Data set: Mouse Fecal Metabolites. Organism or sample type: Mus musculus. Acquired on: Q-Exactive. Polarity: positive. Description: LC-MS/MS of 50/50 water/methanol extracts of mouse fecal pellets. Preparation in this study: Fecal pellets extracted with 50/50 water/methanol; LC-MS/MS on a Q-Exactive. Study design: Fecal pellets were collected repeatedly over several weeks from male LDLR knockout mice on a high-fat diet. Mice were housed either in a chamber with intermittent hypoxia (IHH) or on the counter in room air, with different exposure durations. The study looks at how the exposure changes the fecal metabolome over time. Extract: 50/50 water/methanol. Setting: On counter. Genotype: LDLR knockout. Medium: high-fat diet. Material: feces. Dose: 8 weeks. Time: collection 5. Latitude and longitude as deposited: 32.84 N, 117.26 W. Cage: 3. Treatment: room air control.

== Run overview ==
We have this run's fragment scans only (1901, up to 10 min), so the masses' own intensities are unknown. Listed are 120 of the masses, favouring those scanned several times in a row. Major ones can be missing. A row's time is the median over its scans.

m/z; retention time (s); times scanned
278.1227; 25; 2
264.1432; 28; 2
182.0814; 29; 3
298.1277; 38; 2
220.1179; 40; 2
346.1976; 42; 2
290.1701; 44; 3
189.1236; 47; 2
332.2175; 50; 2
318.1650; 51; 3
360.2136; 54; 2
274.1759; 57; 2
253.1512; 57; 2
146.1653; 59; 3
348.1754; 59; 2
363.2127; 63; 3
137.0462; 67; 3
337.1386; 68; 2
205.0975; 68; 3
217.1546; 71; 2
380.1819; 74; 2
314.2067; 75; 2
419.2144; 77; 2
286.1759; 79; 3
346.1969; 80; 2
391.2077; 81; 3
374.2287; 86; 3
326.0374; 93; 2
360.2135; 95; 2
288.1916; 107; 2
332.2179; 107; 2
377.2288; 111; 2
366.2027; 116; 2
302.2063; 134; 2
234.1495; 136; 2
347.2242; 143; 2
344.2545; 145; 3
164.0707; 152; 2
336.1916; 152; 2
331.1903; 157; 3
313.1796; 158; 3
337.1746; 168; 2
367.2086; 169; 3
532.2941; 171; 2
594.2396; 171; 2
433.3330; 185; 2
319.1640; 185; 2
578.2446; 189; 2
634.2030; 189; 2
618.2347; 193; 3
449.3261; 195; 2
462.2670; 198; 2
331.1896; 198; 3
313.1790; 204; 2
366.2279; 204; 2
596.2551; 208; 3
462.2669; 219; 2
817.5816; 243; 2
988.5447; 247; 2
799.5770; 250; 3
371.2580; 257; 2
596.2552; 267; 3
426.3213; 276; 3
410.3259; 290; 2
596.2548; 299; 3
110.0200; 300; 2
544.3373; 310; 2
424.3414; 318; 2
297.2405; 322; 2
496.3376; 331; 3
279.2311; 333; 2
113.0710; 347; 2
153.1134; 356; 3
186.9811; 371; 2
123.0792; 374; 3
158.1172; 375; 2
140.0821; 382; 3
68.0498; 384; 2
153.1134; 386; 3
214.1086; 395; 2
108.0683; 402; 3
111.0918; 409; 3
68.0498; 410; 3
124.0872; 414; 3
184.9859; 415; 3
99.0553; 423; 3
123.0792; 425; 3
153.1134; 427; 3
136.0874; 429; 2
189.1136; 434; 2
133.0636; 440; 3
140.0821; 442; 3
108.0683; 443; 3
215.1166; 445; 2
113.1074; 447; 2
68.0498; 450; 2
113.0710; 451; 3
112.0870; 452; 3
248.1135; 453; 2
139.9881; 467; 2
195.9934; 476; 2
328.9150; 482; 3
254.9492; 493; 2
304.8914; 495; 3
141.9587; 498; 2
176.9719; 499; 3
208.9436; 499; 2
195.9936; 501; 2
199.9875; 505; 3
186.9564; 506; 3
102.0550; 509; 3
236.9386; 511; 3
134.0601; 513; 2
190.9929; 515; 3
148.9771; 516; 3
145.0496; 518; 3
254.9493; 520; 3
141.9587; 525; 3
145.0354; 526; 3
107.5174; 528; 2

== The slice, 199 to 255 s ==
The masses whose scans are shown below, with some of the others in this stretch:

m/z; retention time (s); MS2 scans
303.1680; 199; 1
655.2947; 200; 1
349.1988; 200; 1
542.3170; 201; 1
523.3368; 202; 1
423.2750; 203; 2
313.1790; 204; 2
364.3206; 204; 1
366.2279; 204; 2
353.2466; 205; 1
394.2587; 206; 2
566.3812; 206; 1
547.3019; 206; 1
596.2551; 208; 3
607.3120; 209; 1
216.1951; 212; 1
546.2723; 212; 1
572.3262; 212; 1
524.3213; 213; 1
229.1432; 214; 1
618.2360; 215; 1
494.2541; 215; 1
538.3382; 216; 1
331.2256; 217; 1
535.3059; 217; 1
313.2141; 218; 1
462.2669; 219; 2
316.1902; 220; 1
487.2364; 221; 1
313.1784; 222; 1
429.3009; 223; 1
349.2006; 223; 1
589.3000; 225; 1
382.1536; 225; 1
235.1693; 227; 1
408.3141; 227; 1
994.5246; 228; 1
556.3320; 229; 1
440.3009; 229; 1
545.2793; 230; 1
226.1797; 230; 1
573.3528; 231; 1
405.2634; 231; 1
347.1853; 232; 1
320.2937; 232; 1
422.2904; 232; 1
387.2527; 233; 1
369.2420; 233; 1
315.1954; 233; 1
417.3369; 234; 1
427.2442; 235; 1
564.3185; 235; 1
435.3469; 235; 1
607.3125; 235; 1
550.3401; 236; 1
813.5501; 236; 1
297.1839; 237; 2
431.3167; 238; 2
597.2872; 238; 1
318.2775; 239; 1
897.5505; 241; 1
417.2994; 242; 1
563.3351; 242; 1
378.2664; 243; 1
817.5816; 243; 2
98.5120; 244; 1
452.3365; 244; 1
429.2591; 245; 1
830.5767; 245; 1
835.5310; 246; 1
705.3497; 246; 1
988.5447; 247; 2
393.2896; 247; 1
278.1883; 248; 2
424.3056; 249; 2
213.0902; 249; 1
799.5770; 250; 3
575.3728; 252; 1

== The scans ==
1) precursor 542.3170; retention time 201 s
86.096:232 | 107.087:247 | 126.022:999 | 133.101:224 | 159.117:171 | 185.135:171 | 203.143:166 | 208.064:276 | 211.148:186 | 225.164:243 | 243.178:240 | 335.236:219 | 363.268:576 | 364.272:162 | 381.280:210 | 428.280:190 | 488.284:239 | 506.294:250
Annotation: Formula only (level 4): C28H47NO7S, [M+H]+.
Peak formulas, by exact mass: 506.294 C28H44NO5S+ loss of 2 H2O; 488.284 C28H42NO4S+ loss of 3 H2O; 428.280 C26H38NO4+; 363.268 C26H35O+; 243.178 C14H27OS+; 225.164 C17H21+; 211.148 C16H19+; 208.064 C7H14NO4S+; 203.143 C14H19O+; 185.135 C11H21S+; 159.117 C12H15+; 133.101 C10H13+; 126.022 C2H8NO3S+; 107.087 C8H11+; 86.096 C5H12N+

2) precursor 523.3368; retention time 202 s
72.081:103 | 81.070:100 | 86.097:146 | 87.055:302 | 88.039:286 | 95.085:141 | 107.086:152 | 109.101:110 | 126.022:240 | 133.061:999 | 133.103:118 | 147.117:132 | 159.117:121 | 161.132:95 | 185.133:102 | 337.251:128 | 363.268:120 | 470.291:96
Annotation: Likely formula C28H46N2O7 ([M+H]+, ion C28H47N2O7+). (p = 0.91). Class: Steroids and steroid derivatives.
Peak formulas, by exact mass: 470.291 C28H40NO5+ loss of 2 H2O + NH3; 363.268 C26H35O+; 185.133 C14H17+; 161.132 C12H17+; 159.117 C12H15+; 147.117 C11H15+; 133.061 C4H9N2O3+; 109.101 C8H13+; 107.086 C8H11+; 95.085 C7H11+; 88.039 C3H6NO2+; 87.055 C3H7N2O+; 86.097 C5H12N+; 81.070 C6H9+; 72.081 C4H10N+

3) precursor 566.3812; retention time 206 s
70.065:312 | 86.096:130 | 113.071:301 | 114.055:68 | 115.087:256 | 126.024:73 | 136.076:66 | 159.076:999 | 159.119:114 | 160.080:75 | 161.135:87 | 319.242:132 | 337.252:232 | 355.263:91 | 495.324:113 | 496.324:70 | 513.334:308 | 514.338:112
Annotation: Likely formula C30H51N3O7 ([M+H]+, ion C30H52N3O7+). (p = 0.80). Class: Steroids and steroid derivatives.
Peak formulas, by exact mass: 513.334 C30H45N2O5+ loss of 2 H2O + NH3; 496.324 C27H46NO7+ loss of C3H6N2; 495.324 C30H43N2O4+; 355.263 C24H35O2+; 159.076 C6H11N2O3+; 136.076 C8H10NO+; 115.087 C5H11N2O+; 114.055 C5H8NO2+; 113.071 C5H9N2O+; 86.096 C5H12N+; 70.065 C4H8N+
Structure candidates for C30H51N3O7 [M+H]+, most likely first: Citrulline-gMCA, CC(CCC(=O)NC(CCCNC(N)=O)C(=O)O)C1CCC2C3C(O)C(O)C4CC(O)CCC4(C)C3CCC12C (in silico) (0.15); none of these (0.85)

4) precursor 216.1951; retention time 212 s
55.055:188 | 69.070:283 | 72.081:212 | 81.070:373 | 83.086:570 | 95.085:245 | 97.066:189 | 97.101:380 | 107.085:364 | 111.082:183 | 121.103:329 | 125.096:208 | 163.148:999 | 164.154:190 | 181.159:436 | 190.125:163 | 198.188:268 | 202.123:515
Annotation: The ion is C12H26NO2+. (p = 1.00).
Peak formulas, by exact mass: 181.159 C12H21O+ loss of H2O + NH3; 163.148 C12H19+ loss of 2 H2O + NH3; 111.082 C7H11O+; 107.085 C8H11+; 97.101 C7H13+; 97.066 C6H9O+; 95.085 C7H11+; 83.086 C6H11+; 81.070 C6H9+; 72.081 C4H10N+; 69.070 C5H9+; 55.055 C4H7+

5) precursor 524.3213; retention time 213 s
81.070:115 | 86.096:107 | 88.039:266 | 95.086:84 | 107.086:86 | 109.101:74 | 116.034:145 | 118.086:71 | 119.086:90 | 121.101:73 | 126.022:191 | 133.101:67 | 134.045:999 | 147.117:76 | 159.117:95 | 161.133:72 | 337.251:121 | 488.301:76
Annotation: The ion is C28H46NO8+. (p = 1.00). Class: Steroids and steroid derivatives.
Peak formulas, by exact mass: 488.301 C28H42NO6+ loss of 2 H2O; 161.133 C12H17+; 159.117 C12H15+; 147.117 C11H15+; 134.045 C4H8NO4+; 133.101 C10H13+; 121.101 C9H13+; 119.086 C9H11+; 118.086 C5H12NO2+; 116.034 C4H6NO3+; 109.101 C8H13+; 107.086 C8H11+; 95.086 C7H11+; 88.039 C3H6NO2+; 86.096 C5H12N+; 81.070 C6H9+

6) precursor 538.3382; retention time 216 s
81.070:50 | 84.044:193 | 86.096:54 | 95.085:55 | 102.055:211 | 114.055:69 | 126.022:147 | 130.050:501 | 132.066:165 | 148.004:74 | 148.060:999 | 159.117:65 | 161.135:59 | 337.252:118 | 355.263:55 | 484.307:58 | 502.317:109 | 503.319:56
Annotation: Likely formula C29H47NO8 ([M+H]+, ion C29H48NO8+). (p = 0.94). Class: Steroids and steroid derivatives.
Peak formulas, by exact mass: 502.317 C29H44NO6+ loss of 2 H2O; 484.307 C29H42NO5+ loss of 3 H2O; 355.263 C24H35O2+; 159.117 C12H15+; 148.060 C5H10NO4+; 132.066 C5H10NO3+; 130.050 C5H8NO3+; 114.055 C5H8NO2+; 102.055 C4H8NO2+; 95.085 C7H11+; 86.096 C5H12N+; 84.044 C4H6NO+; 81.070 C6H9+

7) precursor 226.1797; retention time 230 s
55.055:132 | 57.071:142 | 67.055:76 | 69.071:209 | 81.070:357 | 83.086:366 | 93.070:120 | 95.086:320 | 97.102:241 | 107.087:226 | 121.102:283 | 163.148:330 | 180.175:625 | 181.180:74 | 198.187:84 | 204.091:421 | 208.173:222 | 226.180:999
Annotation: The ion is C13H24NO2+. (p = 1.00).
Peak formulas, by exact mass: 226.180 precursor; 180.175 C12H22N+ loss of CH2O2; 163.148 C12H19+ loss of CH5NO2; 121.102 C9H13+; 107.087 C8H11+; 97.102 C7H13+; 95.086 C7H11+; 93.070 C7H9+; 83.086 C6H11+; 81.070 C6H9+; 69.071 C5H9+; 67.055 C5H7+; 57.071 C4H9+; 55.055 C4H7+

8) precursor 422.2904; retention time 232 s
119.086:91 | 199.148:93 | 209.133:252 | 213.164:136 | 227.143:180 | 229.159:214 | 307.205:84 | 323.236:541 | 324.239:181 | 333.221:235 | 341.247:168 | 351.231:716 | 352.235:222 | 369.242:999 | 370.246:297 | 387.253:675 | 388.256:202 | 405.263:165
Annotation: [M+NH4]+ of C24H36O5; a weak lead is 3a-7,12-diketo-cholanic-acid, CC(CCC(=O)O)C1CCC2C3C(=O)CC4CC(O)CCC4(C)C3CC(=O)C12C or something close to it. (p = 0.66). Class: Steroids and steroid derivatives.
Peak formulas, by exact mass: 405.263 C24H37O5+ loss of NH3; 387.253 C24H35O4+ loss of H2O + NH3; 369.242 C24H33O3+ loss of 2 H2O + NH3; 351.231 C24H31O2+; 341.247 C23H33O2+; 333.221 C24H29O+; 323.236 C23H31O+; 307.205 C22H27O+; 229.159 C16H21O+; 227.143 C16H19O+; 213.164 C16H21+; 209.133 C16H17+; 199.148 C15H19+; 119.086 C9H11+
Structure candidates for C24H36O5 [M+NH4]+, most likely first: 3a-7,12-diketo-cholanic-acid, CC(CCC(=O)O)C1CCC2C3C(=O)CC4CC(O)CCC4(C)C3CC(=O)C12C (0.34); 3alpha-Hydroxy-1,7-dioxo-5beta-cholan-24-oic Acid, CC(CCC(=O)O)C1CCC2C3C(=O)CC4CC(O)CC(=O)C4(C)C3CCC12C (0.05); CC(CCC(=O)O)C1CCC2C3CC(=O)C4CC(=O)CCC4(C)C3CC(O)C12C (0.03); none of these (0.58)

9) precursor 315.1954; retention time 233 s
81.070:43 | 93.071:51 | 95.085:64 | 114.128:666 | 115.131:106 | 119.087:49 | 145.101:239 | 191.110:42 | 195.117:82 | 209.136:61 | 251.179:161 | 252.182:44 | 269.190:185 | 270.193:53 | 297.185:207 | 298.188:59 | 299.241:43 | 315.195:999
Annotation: The ion is C20H27O3+. (p = 1.00).
Peak formulas, by exact mass: 315.195 precursor; 297.185 C20H25O2+ loss of H2O; 269.190 C19H25O+ loss of CH2O2; 251.179 C19H23+ loss of CH2O2 + H2O; 195.117 C15H15+; 145.101 C11H13+; 95.085 C7H11+; 93.071 C7H9+; 81.070 C6H9+

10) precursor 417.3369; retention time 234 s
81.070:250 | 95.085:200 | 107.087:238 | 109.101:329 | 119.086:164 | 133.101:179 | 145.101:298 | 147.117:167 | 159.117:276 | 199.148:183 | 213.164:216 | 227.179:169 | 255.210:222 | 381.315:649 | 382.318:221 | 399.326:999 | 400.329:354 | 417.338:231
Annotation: Likely formula C27H48O5 ([M+H-2H2O]+, ion C27H45O3+). (p = 0.89).
Peak formulas, by exact mass: 417.338 precursor; 399.326 C27H43O2+ loss of H2O; 381.315 C27H41O+ loss of 2 H2O; 255.210 C19H27+; 227.179 C17H23+; 213.164 C16H21+; 199.148 C15H19+; 159.117 C12H15+; 147.117 C11H15+; 145.101 C11H13+; 133.101 C10H13+; 119.086 C9H11+; 109.101 C8H13+; 107.087 C8H11+; 95.085 C7H11+; 81.070 C6H9+
Structure candidates for C27H48O5 [M+H-2H2O]+, most likely first: CC(CO)CC(O)CC(C)C1CCC2C3C(O)CC4CC(O)CCC4(C)C3CC(O)C12C (0.06); Latimerol, CC(CCCC(CO)CO)C1CCC2C3C(O)CC4CC(O)CCC4(C)C3CC(O)C12C (0.05); 5beta-Bufol, CC(CCCC(C)(O)CO)C1CCC2C3C(O)CC4CC(O)CCC4(C)C3CC(O)C12C (0.04); none of these (0.85)

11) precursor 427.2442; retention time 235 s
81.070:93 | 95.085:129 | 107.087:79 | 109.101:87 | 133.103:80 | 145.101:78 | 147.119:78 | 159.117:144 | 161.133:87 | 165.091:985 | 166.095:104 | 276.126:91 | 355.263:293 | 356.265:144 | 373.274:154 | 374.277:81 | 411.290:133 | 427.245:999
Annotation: Comes out with scan 8, and the two masses fit one molecule, C24H36O5, as [M+NH4]+ there and [M+Na]+ here. The ion is then C24H36NaO5+.
Peak formulas, by exact mass: 427.245 precursor; 165.091 C10H13O2+; 161.133 C12H17+; 159.117 C12H15+; 145.101 C11H13+; 109.101 C8H13+; 107.087 C8H11+; 95.085 C7H11+; 81.070 C6H9+

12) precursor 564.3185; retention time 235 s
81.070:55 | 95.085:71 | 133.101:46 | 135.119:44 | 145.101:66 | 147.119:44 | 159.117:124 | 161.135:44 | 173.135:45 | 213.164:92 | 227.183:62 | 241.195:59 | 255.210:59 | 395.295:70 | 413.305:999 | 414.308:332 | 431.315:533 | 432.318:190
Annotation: Likely formula C27H46O9S ([M+NH4]+, ion C27H50NO9S+).

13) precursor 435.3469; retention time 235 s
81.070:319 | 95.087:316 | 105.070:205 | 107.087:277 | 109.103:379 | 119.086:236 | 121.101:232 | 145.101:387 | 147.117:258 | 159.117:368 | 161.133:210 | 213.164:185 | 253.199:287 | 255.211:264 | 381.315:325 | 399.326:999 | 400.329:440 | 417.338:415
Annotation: Appears at about the same time as scan 10, and together they fit one molecule, C27H48O5, as [M+H-2H2O]+ there and [M+H-H2O]+ here. Likely Latimerol, CC(CCCC(CO)CO)C1CCC2C3C(O)CC4CC(O)CCC4(C)C3CC(O)C12C or a close isomer (C27H48O5, [M+H-H2O]+). (p = 0.83). Class: Steroids and steroid derivatives.
Peak formulas, by exact mass: 417.338 C27H45O3+ loss of H2O; 399.326 C27H43O2+ loss of 2 H2O; 381.315 C27H41O+ loss of 3 H2O; 213.164 C16H21+; 161.133 C12H17+; 159.117 C12H15+; 147.117 C11H15+; 145.101 C11H13+; 121.101 C9H13+; 119.086 C9H11+; 105.070 C8H9+; 95.087 C7H11+; 81.070 C6H9+

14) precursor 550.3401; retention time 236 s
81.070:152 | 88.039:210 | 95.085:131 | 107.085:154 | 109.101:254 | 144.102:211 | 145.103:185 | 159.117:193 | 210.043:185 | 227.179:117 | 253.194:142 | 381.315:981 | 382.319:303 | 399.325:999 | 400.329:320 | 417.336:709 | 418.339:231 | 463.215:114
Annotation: The ion is C27H52NO8S+.

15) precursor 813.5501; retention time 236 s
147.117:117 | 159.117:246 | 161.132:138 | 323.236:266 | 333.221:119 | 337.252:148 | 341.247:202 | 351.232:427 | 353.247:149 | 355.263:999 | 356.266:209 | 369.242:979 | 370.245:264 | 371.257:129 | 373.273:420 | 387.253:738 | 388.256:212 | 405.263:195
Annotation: Best ion formula, uncertain: C48H77O10+. (p = 0.79). Class: Steroids and steroid derivatives.
Peak formulas, by exact mass: 405.263 C24H37O5+; 387.253 C24H35O4+; 373.273 C24H37O3+; 371.257 C24H35O3+; 369.242 C24H33O3+; 355.263 C24H35O2+; 353.247 C24H33O2+; 351.232 C24H31O2+; 341.247 C23H33O2+; 337.252 C24H33O+; 333.221 C24H29O+; 323.236 C23H31O+; 161.132 C12H17+; 159.117 C12H15+; 147.117 C11H15+

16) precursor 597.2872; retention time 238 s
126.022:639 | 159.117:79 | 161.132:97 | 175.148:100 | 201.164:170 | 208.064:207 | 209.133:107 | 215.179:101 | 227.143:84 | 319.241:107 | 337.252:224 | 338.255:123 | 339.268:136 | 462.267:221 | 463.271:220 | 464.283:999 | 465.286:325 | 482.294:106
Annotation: [M+NH4]+ of C26H45NO9S2; a weak lead is Taurochenodeoxycholic acid 3-sulfate, CC(CCC(=O)NCCS(=O)(=O)O)C1CCC2C3C(O)CC4CC(OS(=O)(=O)O)CCC4(C)C3CCC12C or something close to it. (p = 0.58).
Peak formulas, by exact mass: 482.294 C23H48NO5S2+; 464.283 C22H42NO9+; 463.271 C23H43O7S+; 462.267 C22H40NO9+; 339.268 C24H35O+; 338.255 C16H36NO6+; 227.143 C16H19O+; 215.179 C16H23+; 208.064 C7H14NO4S+; 201.164 C15H21+; 175.148 C13H19+; 161.132 C12H17+; 159.117 C12H15+; 126.022 C2H8NO3S+
Structure candidates for C26H45NO9S2 [M+NH4]+, most likely first: Taurochenodeoxycholic acid 3-sulfate, CC(CCC(=O)NCCS(=O)(=O)O)C1CCC2C3C(O)CC4CC(OS(=O)(=O)O)CCC4(C)C3CCC12C (0.18); Taurochenodeoxycholic acid 7-sulfate, CC(CCC(=O)NCCS(=O)(=O)O)C1CCC2C3C(OS(=O)(=O)O)CC4CC(O)CCC4(C)C3CCC12C (0.04); none of these (0.78)

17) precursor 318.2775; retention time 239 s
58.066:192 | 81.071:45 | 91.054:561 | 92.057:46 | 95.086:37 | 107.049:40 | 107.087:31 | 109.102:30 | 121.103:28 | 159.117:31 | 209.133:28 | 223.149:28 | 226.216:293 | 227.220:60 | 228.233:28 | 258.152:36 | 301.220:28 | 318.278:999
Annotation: Likely formula C21H36NO ([M]+, ion C21H36NO+). (p = 0.91). Class: Benzene and substituted derivatives.
Peak formulas, by exact mass: 318.278 precursor; 228.233 C14H30NO+ loss of C7H6; 226.216 C14H28NO+ loss of C7H8; 159.117 C12H15+; 109.102 C8H13+; 107.087 C8H11+; 107.049 C7H7O+; 95.086 C7H11+; 91.054 C7H7+; 81.071 C6H9+; 58.066 C3H8N+
Structure candidates for C21H36NO [M]+, most likely first: CC(=O)CCCCCCCCCC[N+](C)(C)Cc1ccccc1 (in silico) (0.17); none of these (0.83)

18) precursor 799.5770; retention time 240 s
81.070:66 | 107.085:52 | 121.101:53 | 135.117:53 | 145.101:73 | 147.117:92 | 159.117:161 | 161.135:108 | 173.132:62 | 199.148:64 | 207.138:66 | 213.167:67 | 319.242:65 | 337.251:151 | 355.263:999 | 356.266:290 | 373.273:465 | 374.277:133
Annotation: Low-mass fragments fit 173.132 C13H17+, 159.117 C12H15+, 147.117 C11H15+, 145.101 C11H13+, 135.117 C10H15+, 121.101 C9H13+, 107.085 C8H11+, 81.070 C6H9+. No formula scored well. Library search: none.

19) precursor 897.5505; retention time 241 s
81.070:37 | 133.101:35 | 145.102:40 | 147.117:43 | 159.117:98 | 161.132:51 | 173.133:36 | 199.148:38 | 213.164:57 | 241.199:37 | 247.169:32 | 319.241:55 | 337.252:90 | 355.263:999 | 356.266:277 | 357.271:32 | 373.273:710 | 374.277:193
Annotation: Low-mass fragments fit 161.132 C12H17+, 159.117 C12H15+. No formula scored well. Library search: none.

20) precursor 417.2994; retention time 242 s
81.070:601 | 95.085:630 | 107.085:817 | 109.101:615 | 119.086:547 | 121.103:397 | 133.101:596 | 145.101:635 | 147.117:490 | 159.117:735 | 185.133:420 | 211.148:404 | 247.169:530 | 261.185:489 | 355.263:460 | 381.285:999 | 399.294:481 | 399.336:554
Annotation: The ion is C26H41O4+. (p = 1.00). Class: Steroids and steroid derivatives.
Peak formulas, by exact mass: 355.263 C24H35O2+ loss of C2H6O2; 261.185 C17H25O2+; 247.169 C16H23O2+; 211.148 C16H19+; 185.133 C14H17+; 159.117 C12H15+; 147.117 C11H15+; 145.101 C11H13+; 133.101 C10H13+; 119.086 C9H11+; 109.101 C8H13+; 107.085 C8H11+; 95.085 C7H11+; 81.070 C6H9+
Structure candidates for C26H42O5 [M+H-H2O]+, most likely first: CC=C1C(O)C2C(CC(O)C3(C)C(C(C)CCC(=O)O)CCC23)C2(C)CCC(O)CC12 (0.14); none of these (0.86)

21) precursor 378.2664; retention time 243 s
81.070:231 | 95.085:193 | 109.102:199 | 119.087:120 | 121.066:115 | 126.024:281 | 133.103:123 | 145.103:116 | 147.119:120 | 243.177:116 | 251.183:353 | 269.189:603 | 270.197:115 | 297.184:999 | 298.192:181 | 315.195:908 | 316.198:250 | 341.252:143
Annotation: Best ion formula, uncertain: C22H36NO4+. A better scan would help confirm this. (p = 0.68).
Peak formulas, by exact mass: 315.195 C20H27O3+; 298.192 C20H26O2+•; 297.184 C20H25O2+; 270.197 C19H26O+•; 269.189 C19H25O+; 95.085 C7H11+; 81.070 C6H9+

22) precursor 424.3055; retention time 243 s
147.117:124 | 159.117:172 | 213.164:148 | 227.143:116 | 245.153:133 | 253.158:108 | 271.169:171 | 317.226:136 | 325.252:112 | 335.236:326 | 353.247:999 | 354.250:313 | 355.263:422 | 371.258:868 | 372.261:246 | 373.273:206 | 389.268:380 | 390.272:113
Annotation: Tentatively 3-alpha-7-beta-12-keto, CC(CCC(=O)O)C1CCC2C3C(O)CC4CC(O)CCC4(C)C3CC(=O)C12C (C24H38O5, [M+NH4]+). (p = 0.56). Class: Steroids and steroid derivatives.
Peak formulas, by exact mass: 389.268 C24H37O4+ loss of H2O + NH3; 371.258 C24H35O3+ loss of 2 H2O + NH3; 353.247 C24H33O2+; 335.236 C24H31O+; 325.252 C23H33O+; 227.143 C16H19O+; 213.164 C16H21+; 159.117 C12H15+; 147.117 C11H15+
Structure candidates for C24H38O5 [M+NH4]+, most likely first: 3-alpha-7-beta-12-keto, CC(CCC(=O)O)C1CCC2C3C(O)CC4CC(O)CCC4(C)C3CC(=O)C12C (0.56); CC(CCC(=O)O)C1CCC2C3C(=O)CC4CC(O)CCC4(C)C3C(O)CC12C (0.07); CC(CCC(=O)O)C1CCC2C3CCC4CC(O)CC(=O)C4(C)C3CC(O)C12C (0.04); none of these (0.33)

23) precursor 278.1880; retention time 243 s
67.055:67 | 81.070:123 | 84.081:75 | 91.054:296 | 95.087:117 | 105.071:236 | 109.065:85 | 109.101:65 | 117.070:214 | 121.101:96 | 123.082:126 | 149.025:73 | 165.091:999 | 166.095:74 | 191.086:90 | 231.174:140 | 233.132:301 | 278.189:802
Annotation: The ion is C20H24N+. (p = 0.95). Class: Dibenzocycloheptenes.
Peak formulas, by exact mass: 278.189 precursor; 233.132 C18H17+ loss of C2H7N; 191.086 C15H11+ loss of C5H13N; 121.101 C9H13+; 117.070 C9H9+; 109.101 C8H13+; 105.071 C8H9+; 95.087 C7H11+; 91.054 C7H7+; 84.081 C5H10N+; 81.070 C6H9+; 67.055 C5H7+

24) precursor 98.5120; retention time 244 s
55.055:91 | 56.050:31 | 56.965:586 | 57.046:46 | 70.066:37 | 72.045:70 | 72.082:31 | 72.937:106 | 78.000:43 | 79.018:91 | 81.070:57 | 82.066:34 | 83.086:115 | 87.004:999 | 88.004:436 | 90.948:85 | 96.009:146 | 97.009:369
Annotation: No formula scored well. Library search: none.

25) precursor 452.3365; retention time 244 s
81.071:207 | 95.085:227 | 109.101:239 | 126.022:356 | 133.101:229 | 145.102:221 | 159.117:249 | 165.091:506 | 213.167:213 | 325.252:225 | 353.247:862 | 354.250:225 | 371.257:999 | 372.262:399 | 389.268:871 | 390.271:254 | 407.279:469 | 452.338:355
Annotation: Best ion formula, uncertain: C26H46NO5+. (p = 0.72).
Peak formulas, by exact mass: 452.338 precursor; 407.279 C24H39O5+ loss of C2H7N; 389.268 C24H37O4+; 371.257 C24H35O3+; 353.247 C24H33O2+; 325.252 C23H33O+; 165.091 C10H13O2+; 159.117 C12H15+; 145.102 C11H13+; 133.101 C10H13+; 109.101 C8H13+; 95.085 C7H11+; 81.071 C6H9+

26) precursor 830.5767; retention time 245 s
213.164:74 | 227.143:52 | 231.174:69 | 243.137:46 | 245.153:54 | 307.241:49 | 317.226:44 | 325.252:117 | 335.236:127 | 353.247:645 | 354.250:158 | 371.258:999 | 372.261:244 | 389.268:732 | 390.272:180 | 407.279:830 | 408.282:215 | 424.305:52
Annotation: Appears at about the same time as scan 22, and together they fit one molecule, C24H38O5, as [M+NH4]+ there and [2M+NH4]+ here. From this scan alone: Likely 3-Dehydrocholic acid, CC(CCC(=O)O)C1CCC2C3C(O)CC4CC(=O)CCC4(C)C3CC(O)C12C or a close isomer (C24H38O5, [2M+NH4]+). (p = 0.77). Class: Steroids and steroid derivatives. Another ion of the same compound would help confirm this.
Peak formulas, by exact mass: 424.305 C24H42NO5+; 407.279 C24H39O5+; 389.268 C24H37O4+; 371.258 C24H35O3+; 353.247 C24H33O2+; 335.236 C24H31O+; 325.252 C23H33O+; 317.226 C24H29+; 307.241 C23H31+; 245.153 C16H21O2+; 243.137 C16H19O2+; 231.174 C16H23O+; 227.143 C16H19O+; 213.164 C16H21+

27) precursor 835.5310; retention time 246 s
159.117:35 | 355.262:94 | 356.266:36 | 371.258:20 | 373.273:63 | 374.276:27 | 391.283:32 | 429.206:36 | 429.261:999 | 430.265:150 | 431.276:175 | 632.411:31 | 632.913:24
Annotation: Comes out with scan 26, and together they fit one molecule, C24H38O5, as [2M+NH4]+ there and [2M+Na]+ here. That would make the ion C48H76NaO10+.

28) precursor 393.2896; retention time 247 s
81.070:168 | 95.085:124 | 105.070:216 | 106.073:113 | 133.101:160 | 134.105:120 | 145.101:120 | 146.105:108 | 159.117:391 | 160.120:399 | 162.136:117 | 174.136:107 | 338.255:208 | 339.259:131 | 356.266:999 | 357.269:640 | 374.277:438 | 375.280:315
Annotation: Losses from the precursor: H2O to 375.280, 2 H2O to 357.269, 3 H2O to 339.259. Low-mass fragments fit 159.117 C12H15+, 145.101 C11H13+, 133.101 C10H13+, 105.070 C8H9+, 95.085 C7H11+, 81.070 C6H9+. No formula scored well. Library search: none.

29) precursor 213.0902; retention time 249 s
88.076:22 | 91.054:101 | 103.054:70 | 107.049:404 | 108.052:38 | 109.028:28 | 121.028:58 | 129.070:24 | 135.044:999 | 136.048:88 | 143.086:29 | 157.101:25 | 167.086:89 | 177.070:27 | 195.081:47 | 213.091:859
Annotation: Tentatively Pinosylvin, Oc1cc(O)cc(C=Cc2ccccc2)c1 (C14H12O2, [M+H]+). (p = 0.62). Class: Stilbenes.
Peak formulas, by exact mass: 213.091 precursor; 195.081 C14H11O+ loss of H2O; 167.086 C13H11+ loss of CH2O2; 135.044 C8H7O2+ loss of C6H6; 121.028 C7H5O2+ loss of C7H8; 107.049 C7H7O+; 103.054 C8H7+; 91.054 C7H7+
Structure candidates for C14H12O2 [M+H]+, most likely first: Pinosylvin, Oc1cc(O)cc(C=Cc2ccccc2)c1 (0.62); 2-phenyl-2,3-dihydro-1-benzofuran-4-ol, Oc1cccc2c1CC(c1ccccc1)O2 (0.04); none of these (0.34)

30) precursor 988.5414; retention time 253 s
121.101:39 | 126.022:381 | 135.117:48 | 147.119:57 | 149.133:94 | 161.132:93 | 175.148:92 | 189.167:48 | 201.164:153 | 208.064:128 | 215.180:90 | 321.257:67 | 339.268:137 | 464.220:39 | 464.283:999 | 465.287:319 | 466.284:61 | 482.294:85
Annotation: Low-mass fragments fit 161.132 C12H17+, 149.133 C11H17+. No formula scored well. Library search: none.

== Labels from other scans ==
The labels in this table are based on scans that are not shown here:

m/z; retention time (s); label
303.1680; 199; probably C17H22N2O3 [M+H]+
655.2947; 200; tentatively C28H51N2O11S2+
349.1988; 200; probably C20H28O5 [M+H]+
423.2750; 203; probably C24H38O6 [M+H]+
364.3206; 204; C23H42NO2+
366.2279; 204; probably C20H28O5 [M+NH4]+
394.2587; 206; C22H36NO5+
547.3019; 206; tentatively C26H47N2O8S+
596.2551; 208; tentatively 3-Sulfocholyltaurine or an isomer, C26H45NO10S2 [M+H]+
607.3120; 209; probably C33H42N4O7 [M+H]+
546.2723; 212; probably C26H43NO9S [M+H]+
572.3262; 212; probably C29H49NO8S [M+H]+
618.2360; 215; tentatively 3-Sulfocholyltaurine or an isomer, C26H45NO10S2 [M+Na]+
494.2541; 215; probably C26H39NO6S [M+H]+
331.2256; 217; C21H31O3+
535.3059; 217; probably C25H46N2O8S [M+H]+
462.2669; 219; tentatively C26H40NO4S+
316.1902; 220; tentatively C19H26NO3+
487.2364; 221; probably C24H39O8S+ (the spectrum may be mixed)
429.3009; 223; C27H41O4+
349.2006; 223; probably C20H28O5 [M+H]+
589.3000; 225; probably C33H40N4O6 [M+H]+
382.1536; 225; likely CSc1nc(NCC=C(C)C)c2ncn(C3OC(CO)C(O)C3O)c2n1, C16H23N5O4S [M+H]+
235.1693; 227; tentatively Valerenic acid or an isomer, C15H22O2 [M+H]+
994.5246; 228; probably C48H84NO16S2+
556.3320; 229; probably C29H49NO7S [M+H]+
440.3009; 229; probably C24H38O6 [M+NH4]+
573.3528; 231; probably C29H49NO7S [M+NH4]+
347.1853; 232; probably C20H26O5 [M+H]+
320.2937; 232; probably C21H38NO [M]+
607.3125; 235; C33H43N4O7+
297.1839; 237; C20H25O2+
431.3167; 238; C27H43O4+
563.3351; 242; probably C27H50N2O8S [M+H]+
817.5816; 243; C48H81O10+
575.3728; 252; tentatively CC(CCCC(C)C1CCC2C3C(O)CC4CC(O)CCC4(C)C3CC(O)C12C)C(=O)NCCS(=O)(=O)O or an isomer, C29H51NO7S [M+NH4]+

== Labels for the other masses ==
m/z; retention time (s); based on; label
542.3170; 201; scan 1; probably C28H47NO7S [M+H]+
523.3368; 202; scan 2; probably C28H46N2O7 [M+H]+
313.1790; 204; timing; probably [M+H-2H2O]+ of the molecule that gives 349.1988 (C20H28O5)
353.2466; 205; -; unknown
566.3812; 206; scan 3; probably C30H51N3O7 [M+H]+
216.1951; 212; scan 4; C12H26NO2+
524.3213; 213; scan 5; C28H46NO8+
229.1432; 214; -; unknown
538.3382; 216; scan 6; probably C29H47NO8 [M+H]+
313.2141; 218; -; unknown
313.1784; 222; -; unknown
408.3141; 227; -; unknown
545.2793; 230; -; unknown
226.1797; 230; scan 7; C13H24NO2+
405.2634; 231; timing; probably [M+H]+ of the molecule that gives 422.2904 (tentatively 3a-7,12-diketo-cholanic-acid or an isomer)
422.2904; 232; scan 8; tentatively 3a-7,12-diketo-cholanic-acid or an isomer, C24H36O5 [M+NH4]+
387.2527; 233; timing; probably [M+H-H2O]+ of the molecule that gives 422.2904 (tentatively 3a-7,12-diketo-cholanic-acid or an isomer)
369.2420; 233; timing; probably [M+H-2H2O]+ of the molecule that gives 422.2904 (tentatively 3a-7,12-diketo-cholanic-acid or an isomer)
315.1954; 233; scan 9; C20H27O3+
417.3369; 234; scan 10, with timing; probably [M+H-2H2O]+ of the molecule that gives 435.3469 (likely Latimerol or an isomer)
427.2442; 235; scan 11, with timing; probably [M+Na]+ of the molecule that gives 422.2904 (tentatively 3a-7,12-diketo-cholanic-acid or an isomer)
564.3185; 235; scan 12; probably C27H46O9S [M+NH4]+
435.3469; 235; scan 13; likely Latimerol or an isomer, C27H48O5 [M+H-H2O]+
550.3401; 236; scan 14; probably C27H52NO8S+
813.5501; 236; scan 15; tentatively C48H77O10+
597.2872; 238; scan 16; tentatively Taurochenodeoxycholic acid 3-sulfate or an isomer, C26H45NO9S2 [M+NH4]+
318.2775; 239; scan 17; probably C21H36NO [M]+
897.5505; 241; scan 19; unknown
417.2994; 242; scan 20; C26H41O4+
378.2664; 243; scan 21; tentatively C22H36NO4+
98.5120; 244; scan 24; unknown
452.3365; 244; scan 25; tentatively C26H46NO5+
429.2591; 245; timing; probably [M+Na]+ of the molecule that gives 830.5767 (likely 3-Dehydrocholic acid or an isomer)
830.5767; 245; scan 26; likely 3-Dehydrocholic acid or an isomer, C24H38O5 [2M+NH4]+
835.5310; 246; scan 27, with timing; probably [2M+Na]+ of the molecule that gives 830.5767 (likely 3-Dehydrocholic acid or an isomer)
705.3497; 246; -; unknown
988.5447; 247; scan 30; unknown
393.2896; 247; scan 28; unknown
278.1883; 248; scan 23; C20H24N+
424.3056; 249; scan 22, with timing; tentatively 3-alpha-7-beta-12-keto, C24H38O5 [M+NH4]+, though it may just be [M+NH4]+ of the molecule that gives 830.5767 (likely 3-Dehydrocholic acid or an isomer)
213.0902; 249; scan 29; tentatively Pinosylvin, C14H12O2 [M+H]+
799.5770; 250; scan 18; unknown

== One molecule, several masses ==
- At 200 s, 2 masses probably come from one molecule, C20H28O5: 349.1988 [M+H]+ and 313.1790 [M+H-2H2O]+.
- At 232 s, 5 masses probably come from one molecule, tentatively 3a-7,12-diketo-cholanic-acid or an isomer (C24H36O5): 422.2904 [M+NH4]+, 405.2634 [M+H]+, 427.2442 [M+Na]+, 387.2527 [M+H-H2O]+ and 369.2420 [M+H-2H2O]+.
- At 235 s, 2 masses probably come from one molecule, likely Latimerol or an isomer (C27H48O5): 435.3469 [M+H-H2O]+ and 417.3369 [M+H-2H2O]+.
- At 245 s, 3 masses probably come from one molecule, likely 3-Dehydrocholic acid or an isomer (C24H38O5): 830.5767 [2M+NH4]+, 429.2591 [M+Na]+ and 835.5310 [2M+Na]+.